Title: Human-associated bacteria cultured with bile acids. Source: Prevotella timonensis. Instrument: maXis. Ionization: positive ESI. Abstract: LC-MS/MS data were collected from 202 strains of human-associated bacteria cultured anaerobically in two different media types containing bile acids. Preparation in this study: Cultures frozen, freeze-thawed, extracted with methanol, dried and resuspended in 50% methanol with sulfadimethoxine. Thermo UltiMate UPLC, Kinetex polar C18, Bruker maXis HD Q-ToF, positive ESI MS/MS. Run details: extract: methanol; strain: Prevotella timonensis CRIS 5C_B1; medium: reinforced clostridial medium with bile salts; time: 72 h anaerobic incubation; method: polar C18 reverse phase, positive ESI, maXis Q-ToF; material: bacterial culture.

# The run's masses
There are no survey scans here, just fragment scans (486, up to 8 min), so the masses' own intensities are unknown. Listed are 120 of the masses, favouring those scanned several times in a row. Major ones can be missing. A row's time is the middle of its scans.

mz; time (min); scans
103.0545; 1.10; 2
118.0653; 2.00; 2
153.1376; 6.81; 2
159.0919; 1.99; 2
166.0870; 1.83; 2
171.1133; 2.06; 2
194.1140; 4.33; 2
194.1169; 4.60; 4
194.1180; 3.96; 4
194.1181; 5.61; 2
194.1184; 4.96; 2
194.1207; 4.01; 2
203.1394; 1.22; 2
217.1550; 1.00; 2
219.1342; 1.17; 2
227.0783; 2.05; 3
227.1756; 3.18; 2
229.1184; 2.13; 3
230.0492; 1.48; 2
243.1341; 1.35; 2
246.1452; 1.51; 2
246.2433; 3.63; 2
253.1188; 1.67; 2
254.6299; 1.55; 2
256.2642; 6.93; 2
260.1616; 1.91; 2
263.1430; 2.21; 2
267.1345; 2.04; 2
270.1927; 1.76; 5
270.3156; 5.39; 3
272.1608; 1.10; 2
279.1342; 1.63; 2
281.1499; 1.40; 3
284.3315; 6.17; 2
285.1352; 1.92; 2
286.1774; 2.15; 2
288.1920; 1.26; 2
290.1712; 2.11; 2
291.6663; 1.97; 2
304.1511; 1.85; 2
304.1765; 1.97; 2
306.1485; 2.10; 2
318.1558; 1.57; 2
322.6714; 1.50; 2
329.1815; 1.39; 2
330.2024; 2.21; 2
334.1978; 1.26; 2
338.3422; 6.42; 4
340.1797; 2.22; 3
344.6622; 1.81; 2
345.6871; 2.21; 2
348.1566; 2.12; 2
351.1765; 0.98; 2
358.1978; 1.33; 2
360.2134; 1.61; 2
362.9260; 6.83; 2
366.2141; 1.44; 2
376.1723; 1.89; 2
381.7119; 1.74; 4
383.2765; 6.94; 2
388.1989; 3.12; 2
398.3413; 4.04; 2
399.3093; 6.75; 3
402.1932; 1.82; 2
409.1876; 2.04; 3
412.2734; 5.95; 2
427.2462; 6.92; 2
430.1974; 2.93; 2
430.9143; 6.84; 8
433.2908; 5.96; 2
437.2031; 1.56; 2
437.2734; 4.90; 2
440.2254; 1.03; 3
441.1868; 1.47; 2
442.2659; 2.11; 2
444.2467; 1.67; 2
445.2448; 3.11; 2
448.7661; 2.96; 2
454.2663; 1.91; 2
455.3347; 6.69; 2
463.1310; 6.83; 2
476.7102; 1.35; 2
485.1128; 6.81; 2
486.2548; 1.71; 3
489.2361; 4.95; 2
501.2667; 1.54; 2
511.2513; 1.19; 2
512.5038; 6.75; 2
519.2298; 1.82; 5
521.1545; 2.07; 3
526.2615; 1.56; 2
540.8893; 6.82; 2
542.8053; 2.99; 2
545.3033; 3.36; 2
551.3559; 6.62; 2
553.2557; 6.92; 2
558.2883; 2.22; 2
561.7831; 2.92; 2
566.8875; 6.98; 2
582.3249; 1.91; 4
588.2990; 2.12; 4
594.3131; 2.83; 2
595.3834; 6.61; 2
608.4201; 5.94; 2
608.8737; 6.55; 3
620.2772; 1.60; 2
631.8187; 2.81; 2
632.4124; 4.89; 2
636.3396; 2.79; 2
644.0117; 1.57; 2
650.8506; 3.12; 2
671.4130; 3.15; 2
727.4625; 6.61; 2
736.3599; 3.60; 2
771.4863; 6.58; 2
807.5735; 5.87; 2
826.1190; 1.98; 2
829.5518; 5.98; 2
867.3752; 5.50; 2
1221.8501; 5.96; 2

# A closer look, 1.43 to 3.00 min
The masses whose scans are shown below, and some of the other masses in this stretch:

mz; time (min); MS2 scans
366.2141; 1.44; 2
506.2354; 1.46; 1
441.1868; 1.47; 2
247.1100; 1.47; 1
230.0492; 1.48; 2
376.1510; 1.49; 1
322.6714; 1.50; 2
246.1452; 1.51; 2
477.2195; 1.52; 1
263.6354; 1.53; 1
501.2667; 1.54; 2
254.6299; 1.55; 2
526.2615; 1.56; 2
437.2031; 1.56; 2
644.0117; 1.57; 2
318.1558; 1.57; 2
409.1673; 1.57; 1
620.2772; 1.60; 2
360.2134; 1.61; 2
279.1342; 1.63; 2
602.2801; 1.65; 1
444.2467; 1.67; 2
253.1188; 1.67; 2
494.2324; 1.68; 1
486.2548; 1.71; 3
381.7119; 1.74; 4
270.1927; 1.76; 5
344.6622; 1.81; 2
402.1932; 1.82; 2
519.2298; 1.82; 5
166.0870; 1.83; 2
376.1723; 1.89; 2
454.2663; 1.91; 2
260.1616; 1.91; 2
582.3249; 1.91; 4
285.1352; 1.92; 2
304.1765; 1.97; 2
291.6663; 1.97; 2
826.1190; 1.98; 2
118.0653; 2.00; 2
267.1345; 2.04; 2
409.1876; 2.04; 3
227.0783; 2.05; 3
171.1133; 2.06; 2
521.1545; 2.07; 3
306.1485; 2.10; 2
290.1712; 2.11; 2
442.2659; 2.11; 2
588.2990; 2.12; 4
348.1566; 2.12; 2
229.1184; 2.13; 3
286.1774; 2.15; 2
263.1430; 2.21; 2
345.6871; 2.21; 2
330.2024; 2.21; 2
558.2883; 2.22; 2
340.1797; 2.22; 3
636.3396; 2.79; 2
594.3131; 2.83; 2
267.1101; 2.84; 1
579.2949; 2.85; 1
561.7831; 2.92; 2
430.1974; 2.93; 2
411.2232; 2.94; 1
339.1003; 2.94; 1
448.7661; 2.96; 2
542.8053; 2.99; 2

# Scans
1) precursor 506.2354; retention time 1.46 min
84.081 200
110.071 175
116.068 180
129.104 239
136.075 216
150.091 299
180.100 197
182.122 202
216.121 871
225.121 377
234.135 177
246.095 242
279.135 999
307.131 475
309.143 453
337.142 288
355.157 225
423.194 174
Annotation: C21H36N3O11+; most likely C21H35N3O11 as [M+H]+. No structure assigned.
Possible structures for C21H35N3O11 [M+H]+ (probability): CC(C)C(NCC(=O)C(O)C(O)C(O)CO)C(=O)NC(CCC(=O)O)C(=O)N1CCCC1C(=O)O (in silico) (13%) | other (87%)
Peak assignments: 309.143 C15H21N2O5+ | 279.135 C14H19N2O4+ | 234.135 C10H20NO5+ | 150.091 C9H12NO+ | 136.075 C8H10NO+ | 110.071 C5H8N3+ | 84.081 C5H10N+

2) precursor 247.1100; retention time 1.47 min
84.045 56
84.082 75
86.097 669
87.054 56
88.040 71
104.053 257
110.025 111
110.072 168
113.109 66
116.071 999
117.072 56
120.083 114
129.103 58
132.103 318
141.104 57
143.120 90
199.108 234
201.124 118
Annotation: [M+H]+ of C10H18N2O3S; a weak lead is Methionylproline, CSCCC(N)C(=O)N1CCCC1C(=O)O or something close to it. Class: Carboxylic acids and derivatives. This scan alone may not settle the call.
Peak assignments: 201.124 C9H17N2O3+ loss of CH2S | 199.108 C9H15N2O3+ loss of CH4S | 116.071 C5H10NO2+ | 104.053 C4H10NS+ | 88.040 C3H6NO2+ | 86.097 C5H12N+ | 84.082 C5H10N+ | 84.045 C4H6NO+

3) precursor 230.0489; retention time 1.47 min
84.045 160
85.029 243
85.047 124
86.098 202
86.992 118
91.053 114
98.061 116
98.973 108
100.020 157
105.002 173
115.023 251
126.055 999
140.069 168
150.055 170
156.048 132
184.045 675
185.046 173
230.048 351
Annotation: C9H12NO4S+; most likely C9H11NO4S as [M+H]+. No structure assigned.

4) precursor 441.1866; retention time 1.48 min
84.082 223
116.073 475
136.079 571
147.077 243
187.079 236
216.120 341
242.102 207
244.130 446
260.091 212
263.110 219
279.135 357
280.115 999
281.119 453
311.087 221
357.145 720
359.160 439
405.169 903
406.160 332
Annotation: C20H29N2O9+; most likely C20H28N2O9 as [M+H]+. No structure assigned. Class: Carboxylic acids and derivatives. This scan alone may not settle the call.
Possible structures for C20H28N2O9 [M+H]+ (probability): O=C(CNC(Cc1ccc(O)cc1)C(=O)N1CCCC1C(=O)O)C(O)C(O)C(O)CO (in silico) (6%) | O=C(O)C1CCCN1C(=O)C(Cc1ccc(O)cc1)NCC1(O)OC(CO)C(O)C1O (in silico) (5%) | other (89%)
Peak assignments: 359.160 C19H23N2O5+ | 357.145 C19H21N2O5+ | 311.087 C13H15N2O7+ | 279.135 C14H19N2O4+ | 260.091 C14H14NO4+ | 242.102 C11H16NO5+ | 147.077 C5H11N2O3+ | 84.082 C5H10N+

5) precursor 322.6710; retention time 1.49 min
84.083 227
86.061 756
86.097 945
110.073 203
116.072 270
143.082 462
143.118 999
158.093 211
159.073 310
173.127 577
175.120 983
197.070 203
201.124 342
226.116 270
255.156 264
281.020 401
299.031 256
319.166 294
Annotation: Small ions: 86.097 C5H12N+, 86.061 C4H8NO+. No confident formula. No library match.

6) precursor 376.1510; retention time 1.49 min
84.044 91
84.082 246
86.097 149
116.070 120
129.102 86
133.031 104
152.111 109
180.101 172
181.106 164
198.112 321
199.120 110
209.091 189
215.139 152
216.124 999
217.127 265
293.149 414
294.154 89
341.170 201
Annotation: Small ions: 116.070 C5H10NO2+, 84.082 C5H10N+, 84.044 C4H6NO+. No confident formula. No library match.

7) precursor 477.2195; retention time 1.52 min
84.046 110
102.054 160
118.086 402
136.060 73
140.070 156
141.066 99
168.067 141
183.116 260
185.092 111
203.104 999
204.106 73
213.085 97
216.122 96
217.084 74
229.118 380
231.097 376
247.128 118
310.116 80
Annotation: Likely magnesium adduct ion: MgC15H39N3O10S+.

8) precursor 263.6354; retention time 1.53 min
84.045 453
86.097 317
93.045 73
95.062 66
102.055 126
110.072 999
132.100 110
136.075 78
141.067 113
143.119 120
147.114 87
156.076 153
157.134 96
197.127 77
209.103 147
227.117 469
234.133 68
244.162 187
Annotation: No confident formula. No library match.

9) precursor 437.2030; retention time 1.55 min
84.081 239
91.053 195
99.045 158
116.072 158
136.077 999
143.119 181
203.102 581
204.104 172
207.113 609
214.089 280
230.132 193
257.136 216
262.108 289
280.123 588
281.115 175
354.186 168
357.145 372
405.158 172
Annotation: Best ion formula, uncertain: C20H29N4O7+.

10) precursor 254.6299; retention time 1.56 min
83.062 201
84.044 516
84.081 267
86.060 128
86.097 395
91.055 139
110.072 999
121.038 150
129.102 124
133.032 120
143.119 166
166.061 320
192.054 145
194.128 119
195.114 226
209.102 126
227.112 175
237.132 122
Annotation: No confident formula. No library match.

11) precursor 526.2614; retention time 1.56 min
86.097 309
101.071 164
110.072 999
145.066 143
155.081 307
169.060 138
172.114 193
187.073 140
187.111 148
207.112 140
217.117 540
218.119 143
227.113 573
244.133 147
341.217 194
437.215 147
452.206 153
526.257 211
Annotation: C22H36N7O8+; most likely C22H35N7O8 as [M+H]+. No structure assigned. Class: Polypeptides. This scan alone may not settle the call.
Possible structures for C22H35N7O8 [M+H]+ (probability): CCC(C)C(NC(=O)CNC(=O)C(N)CCC(=O)O)C(=O)NC(Cc1cnc[nH]1)C(=O)NC(C)C(=O)O (in silico) (11%) | CC(C)CC(NC(=O)CNC(=O)C(N)CCC(=O)O)C(=O)NC(Cc1cnc[nH]1)C(=O)NC(C)C(=O)O (6%) | other (83%)
Peak assignments: 437.215 C19H29N6O6+ loss of C3H7NO2 | 244.133 C15H18NO2+ | 207.112 C11H15N2O2+ | 187.073 C8H7N6+ | 169.060 C7H9N2O3+ | 155.081 C7H11N2O2+ | 145.066 C10H9O+ | 110.072 C5H8N3+ | 101.071 C4H9N2O+ | 86.097 C5H12N+

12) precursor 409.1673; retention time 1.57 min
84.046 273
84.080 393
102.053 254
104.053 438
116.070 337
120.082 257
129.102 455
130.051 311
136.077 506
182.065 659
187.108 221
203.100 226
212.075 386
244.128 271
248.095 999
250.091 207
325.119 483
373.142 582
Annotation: Small ions: 130.051 C5H8NO3+, 120.082 C8H10N+, 84.080 C5H10N+. No confident formula. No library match.

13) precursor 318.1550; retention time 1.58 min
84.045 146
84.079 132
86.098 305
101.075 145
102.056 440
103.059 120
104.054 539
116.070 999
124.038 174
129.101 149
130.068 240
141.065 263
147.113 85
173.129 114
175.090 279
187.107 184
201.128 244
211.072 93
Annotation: Best ion formula, uncertain: C14H24NO7+. This spectrum alone may not be enough to confirm it.

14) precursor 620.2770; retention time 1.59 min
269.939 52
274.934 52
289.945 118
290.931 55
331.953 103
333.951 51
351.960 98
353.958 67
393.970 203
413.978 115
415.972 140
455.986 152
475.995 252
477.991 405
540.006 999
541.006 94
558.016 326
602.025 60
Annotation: Composition C25H42N5O13+; not identified further. This scan alone may not settle the call. Much of the strong signal is not assigned to this ion.

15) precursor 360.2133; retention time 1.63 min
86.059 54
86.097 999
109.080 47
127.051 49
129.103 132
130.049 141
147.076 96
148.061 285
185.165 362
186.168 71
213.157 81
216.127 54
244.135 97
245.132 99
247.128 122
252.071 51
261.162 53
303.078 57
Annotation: [M+H]+ of C16H29N3O6; a weak lead is Leu-Val-Glu, CC(C)CC(N)C(=O)NC(C(=O)NC(CCC(=O)O)C(=O)O)C(C)C or something close to it.
Possible structures for C16H29N3O6 [M+H]+ (probability): Leu-Val-Glu, CC(C)CC(N)C(=O)NC(C(=O)NC(CCC(=O)O)C(=O)O)C(C)C (29%) | Ile-Val-Glu, CCC(C)C(N)C(=O)NC(C(=O)NC(CCC(=O)O)C(=O)O)C(C)C (13%) | other (58%)
Peak assignments: 247.128 C10H19N2O5+ | 185.165 C10H21N2O+ | 148.061 C5H10NO4+ | 147.076 C5H11N2O3+ | 130.049 C5H8NO3+ | 129.103 C6H13N2O+ | 86.097 C5H12N+ | 86.059 C4H8NO+

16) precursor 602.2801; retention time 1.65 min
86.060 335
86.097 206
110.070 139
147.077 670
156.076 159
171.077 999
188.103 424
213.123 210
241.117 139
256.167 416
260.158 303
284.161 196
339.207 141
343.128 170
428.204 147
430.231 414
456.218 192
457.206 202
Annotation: C24H40N7O11+; most likely C24H39N7O11 as [M+H]+. No structure assigned. Class: Carboxylic acids and derivatives. This scan alone may not settle the call.
Peak assignments: 343.128 C15H21NO8+• | 339.207 C21H27N2O2+ | 213.123 C10H17N2O3+ | 188.103 C7H14N3O3+ | 171.077 C7H11N2O3+ | 156.076 C6H10N3O2+ | 147.077 C5H11N2O3+ | 110.070 C5H8N3+ | 86.097 C5H12N+ | 86.060 C4H8NO+

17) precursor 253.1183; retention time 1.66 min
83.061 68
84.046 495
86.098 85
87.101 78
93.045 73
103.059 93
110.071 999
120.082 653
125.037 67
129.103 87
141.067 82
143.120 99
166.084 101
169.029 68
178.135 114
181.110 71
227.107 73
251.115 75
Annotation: Composition C12H17N2O4+; not identified further. This scan alone may not settle the call.

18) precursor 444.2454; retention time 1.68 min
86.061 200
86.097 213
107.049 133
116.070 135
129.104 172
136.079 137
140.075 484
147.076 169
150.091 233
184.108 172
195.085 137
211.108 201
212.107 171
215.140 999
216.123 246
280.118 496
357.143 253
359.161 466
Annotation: C19H34N5O7+; most likely C19H33N5O7 as [M+H]+. No structure assigned. This scan alone may not settle the call.
Possible structures for C19H33N5O7 [M+H]+ (probability): CC(C)C(NC(=O)C1CCCN1C(=O)C(NC(=O)C(N)CCC(N)=O)C(C)O)C(=O)O (in silico) (12%) | other (88%)
Peak assignments: 280.118 C14H18NO5+ | 215.140 C13H17N3+• | 212.107 C14H14NO+ | 211.108 C10H15N2O3+ | 184.108 C8H14N3O2+ | 150.091 C9H12NO+ | 147.076 C5H11N2O3+ | 116.070 C5H10NO2+ | 107.049 C7H7O+ | 86.097 C5H12N+

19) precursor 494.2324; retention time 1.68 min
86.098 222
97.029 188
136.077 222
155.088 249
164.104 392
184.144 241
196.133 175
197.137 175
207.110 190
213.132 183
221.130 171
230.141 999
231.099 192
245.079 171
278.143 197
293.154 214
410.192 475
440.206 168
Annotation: Best ion formula, uncertain: C20H36N3O11+. This scan alone may not settle the call.
Peak assignments: 410.192 C19H28N3O7+ | 245.079 C12H11N3O3+• | 231.099 C9H15N2O5+ | 230.141 C14H18N2O+• | 196.133 C11H18NO2+ | 184.144 C9H18N3O+ | 164.104 C5H14N3O3+ | 97.029 C5H5O2+

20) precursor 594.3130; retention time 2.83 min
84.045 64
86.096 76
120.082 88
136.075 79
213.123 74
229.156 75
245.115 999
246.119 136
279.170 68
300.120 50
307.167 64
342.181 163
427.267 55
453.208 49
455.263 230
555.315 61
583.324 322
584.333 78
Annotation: Small ions: 120.082 C8H10N+, 86.096 C5H12N+, 84.045 C4H6NO+. No confident formula. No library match.

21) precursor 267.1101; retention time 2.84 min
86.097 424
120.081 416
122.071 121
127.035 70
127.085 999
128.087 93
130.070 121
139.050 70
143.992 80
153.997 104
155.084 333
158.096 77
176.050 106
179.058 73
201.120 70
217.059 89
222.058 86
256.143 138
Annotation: Best ion formula, uncertain: C11H15N4O4+. This scan alone may not settle the call.

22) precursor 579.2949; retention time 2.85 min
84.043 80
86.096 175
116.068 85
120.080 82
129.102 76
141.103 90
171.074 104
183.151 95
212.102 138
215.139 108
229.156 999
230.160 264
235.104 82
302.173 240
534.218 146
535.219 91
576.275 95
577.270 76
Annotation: Small ions: 141.103 C7H13N2O+, 129.102 C6H13N2O+, 120.080 C8H10N+, 86.096 C5H12N+. No confident formula. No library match.

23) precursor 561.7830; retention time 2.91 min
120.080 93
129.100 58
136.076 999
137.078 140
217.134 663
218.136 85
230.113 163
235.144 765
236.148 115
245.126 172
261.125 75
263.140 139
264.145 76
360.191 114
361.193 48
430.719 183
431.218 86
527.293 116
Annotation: Small ions: 136.076 C8H10NO+, 120.080 C8H10N+. No confident formula. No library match.

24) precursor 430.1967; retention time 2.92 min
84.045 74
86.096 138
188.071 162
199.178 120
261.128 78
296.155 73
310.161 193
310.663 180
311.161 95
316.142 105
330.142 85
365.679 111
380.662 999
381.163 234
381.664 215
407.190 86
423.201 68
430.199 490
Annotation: Small ions: 86.096 C5H12N+, 84.045 C4H6NO+. No confident formula. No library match.

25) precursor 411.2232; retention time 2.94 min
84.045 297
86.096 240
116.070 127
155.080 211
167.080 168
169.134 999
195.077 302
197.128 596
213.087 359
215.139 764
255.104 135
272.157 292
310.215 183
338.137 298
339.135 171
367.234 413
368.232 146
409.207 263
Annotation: Best ion formula, uncertain: C19H31N4O6+. This scan alone may not settle the call.
Peak assignments: 367.234 C18H31N4O4+ loss of CO2 | 338.137 C15H20N3O6+ loss of C4H11N | 215.139 C10H19N2O3+ | 213.087 C9H13N2O4+ | 197.128 C10H17N2O2+ | 195.077 C9H11N2O3+ | 169.134 C9H17N2O+ | 116.070 C5H10NO2+ | 86.096 C5H12N+ | 84.045 C4H6NO+

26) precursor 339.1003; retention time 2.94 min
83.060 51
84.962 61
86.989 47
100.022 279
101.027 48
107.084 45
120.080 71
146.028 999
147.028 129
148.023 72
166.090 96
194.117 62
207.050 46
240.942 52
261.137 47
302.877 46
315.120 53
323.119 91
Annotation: C15H19N2O5S+; most likely C15H18N2O5S as [M+H]+. No structure assigned. This scan alone may not settle the call.
Peak assignments: 194.117 C11H16NO2+ | 146.028 C5H8NO2S+ | 120.080 C8H10N+ | 100.022 C4H6NS+ | 83.060 C4H7N2+

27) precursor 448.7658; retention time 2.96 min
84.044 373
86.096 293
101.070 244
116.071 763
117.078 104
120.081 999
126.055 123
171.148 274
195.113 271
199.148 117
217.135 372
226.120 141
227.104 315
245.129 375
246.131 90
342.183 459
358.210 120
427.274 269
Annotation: Small ions: 126.055 C6H8NO2+, 120.081 C8H10N+, 116.071 C5H10NO2+, 101.070 C4H9N2O+, 86.096 C5H12N+, 84.044 C4H6NO+. No confident formula. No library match.

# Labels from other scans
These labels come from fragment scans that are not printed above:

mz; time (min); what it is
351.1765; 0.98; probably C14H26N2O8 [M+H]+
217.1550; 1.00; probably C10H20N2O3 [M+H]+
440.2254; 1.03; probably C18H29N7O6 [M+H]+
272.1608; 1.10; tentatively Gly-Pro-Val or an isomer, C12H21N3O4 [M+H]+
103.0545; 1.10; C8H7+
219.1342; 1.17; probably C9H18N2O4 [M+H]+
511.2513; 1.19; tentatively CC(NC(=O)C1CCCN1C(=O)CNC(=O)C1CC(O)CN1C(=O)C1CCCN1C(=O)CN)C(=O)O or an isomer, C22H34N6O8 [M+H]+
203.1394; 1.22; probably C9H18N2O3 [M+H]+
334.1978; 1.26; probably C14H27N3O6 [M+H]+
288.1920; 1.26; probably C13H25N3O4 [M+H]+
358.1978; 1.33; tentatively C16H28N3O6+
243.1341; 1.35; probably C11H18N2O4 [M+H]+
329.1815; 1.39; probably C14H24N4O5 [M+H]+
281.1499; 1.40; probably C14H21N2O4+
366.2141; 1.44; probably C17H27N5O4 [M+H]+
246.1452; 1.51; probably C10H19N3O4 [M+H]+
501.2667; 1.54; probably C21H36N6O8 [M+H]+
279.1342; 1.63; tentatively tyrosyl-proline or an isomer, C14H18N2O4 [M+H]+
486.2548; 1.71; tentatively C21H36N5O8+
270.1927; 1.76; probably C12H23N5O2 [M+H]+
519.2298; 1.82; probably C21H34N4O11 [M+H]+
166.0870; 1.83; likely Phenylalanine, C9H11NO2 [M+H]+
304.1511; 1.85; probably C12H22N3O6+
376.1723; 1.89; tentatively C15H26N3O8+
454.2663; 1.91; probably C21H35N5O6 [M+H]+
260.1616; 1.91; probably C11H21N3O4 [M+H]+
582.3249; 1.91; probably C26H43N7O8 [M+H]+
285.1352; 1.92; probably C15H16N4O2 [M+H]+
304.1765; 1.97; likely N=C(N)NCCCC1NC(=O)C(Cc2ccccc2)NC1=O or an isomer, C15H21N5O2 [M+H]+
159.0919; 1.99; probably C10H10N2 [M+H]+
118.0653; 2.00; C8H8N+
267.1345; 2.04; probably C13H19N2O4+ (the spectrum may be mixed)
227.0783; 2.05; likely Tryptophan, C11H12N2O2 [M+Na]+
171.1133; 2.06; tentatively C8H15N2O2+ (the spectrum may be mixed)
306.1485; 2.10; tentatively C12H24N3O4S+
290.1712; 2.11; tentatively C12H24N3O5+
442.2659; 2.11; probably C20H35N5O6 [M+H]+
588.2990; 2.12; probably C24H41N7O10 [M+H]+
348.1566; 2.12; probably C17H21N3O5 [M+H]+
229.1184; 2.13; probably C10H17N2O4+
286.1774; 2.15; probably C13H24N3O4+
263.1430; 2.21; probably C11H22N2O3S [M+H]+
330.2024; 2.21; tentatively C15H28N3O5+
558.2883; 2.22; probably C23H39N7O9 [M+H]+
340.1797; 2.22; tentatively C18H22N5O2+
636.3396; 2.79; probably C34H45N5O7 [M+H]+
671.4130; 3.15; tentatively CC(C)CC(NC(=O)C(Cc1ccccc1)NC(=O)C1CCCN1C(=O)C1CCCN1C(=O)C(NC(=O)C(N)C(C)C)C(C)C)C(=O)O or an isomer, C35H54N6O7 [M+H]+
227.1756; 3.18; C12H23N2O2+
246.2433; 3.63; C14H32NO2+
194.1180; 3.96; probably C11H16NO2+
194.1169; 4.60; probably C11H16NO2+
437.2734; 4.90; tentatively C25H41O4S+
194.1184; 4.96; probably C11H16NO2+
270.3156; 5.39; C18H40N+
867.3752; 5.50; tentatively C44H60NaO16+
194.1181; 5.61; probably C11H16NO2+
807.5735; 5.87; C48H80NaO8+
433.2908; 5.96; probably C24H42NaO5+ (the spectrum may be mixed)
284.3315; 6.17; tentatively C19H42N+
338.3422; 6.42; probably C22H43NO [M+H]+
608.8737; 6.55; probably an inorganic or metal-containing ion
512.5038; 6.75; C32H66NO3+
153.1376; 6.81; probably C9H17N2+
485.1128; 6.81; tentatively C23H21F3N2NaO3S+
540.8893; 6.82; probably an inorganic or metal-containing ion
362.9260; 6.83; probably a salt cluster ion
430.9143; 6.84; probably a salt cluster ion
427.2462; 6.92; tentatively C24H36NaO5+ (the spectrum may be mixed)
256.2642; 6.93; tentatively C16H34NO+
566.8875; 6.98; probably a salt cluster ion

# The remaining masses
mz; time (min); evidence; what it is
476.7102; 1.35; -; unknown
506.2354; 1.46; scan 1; probably C21H35N3O11 [M+H]+
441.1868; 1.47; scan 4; probably C20H28N2O9 [M+H]+
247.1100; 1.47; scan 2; tentatively Methionylproline or an isomer, C10H18N2O3S [M+H]+
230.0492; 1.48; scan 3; probably C9H11NO4S [M+H]+
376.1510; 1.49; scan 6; unknown
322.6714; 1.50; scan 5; unknown
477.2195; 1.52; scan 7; probably a magnesium adduct ion
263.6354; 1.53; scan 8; unknown
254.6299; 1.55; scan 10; unknown
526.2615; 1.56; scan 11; probably C22H35N7O8 [M+H]+
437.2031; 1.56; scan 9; tentatively C20H29N4O7+
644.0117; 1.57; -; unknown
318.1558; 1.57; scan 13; tentatively C14H24NO7+
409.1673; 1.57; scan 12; unknown
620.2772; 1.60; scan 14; probably C25H42N5O13+ (the spectrum may be mixed)
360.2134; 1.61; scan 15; tentatively Leu-Val-Glu or an isomer, C16H29N3O6 [M+H]+
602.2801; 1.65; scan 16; probably C24H39N7O11 [M+H]+
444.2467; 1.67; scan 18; probably C19H33N5O7 [M+H]+
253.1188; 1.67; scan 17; probably C12H17N2O4+
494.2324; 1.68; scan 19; tentatively C20H36N3O11+
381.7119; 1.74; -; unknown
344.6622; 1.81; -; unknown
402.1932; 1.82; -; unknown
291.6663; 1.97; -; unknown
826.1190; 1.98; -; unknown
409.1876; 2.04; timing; probably [2M+H]+ of the molecule that gives 227.0783 (likely Tryptophan)
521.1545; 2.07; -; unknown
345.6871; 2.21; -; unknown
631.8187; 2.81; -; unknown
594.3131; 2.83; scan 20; unknown
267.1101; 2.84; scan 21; tentatively C11H15N4O4+
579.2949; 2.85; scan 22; unknown
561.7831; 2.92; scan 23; unknown
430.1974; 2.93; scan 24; unknown
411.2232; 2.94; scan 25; tentatively C19H31N4O6+
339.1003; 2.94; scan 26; probably C15H18N2O5S [M+H]+
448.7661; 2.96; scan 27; unknown
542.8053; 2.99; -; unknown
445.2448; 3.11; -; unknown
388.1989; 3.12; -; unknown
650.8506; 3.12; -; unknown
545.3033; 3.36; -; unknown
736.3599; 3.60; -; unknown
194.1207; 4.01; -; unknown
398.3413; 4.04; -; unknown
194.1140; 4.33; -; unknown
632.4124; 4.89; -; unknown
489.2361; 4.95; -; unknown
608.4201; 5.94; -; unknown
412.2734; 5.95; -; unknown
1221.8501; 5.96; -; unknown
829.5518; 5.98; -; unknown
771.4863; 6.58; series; likely a PEG-type polymer or detergent, in a series with steps of C2H4O
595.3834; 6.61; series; likely a PEG-type polymer or detergent, in a series with steps of C2H4O
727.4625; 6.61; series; likely a PEG-type polymer or detergent, in a series with steps of C2H4O
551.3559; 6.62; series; likely a PEG-type polymer or detergent, in a series with steps of C2H4O
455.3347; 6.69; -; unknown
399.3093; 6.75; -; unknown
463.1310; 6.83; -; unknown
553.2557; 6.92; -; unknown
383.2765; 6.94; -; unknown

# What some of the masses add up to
- At 2.05 min, 2 masses probably come from one molecule, likely Tryptophan (C11H12N2O2): 227.0783 [M+Na]+ and 409.1876 [2M+H]+.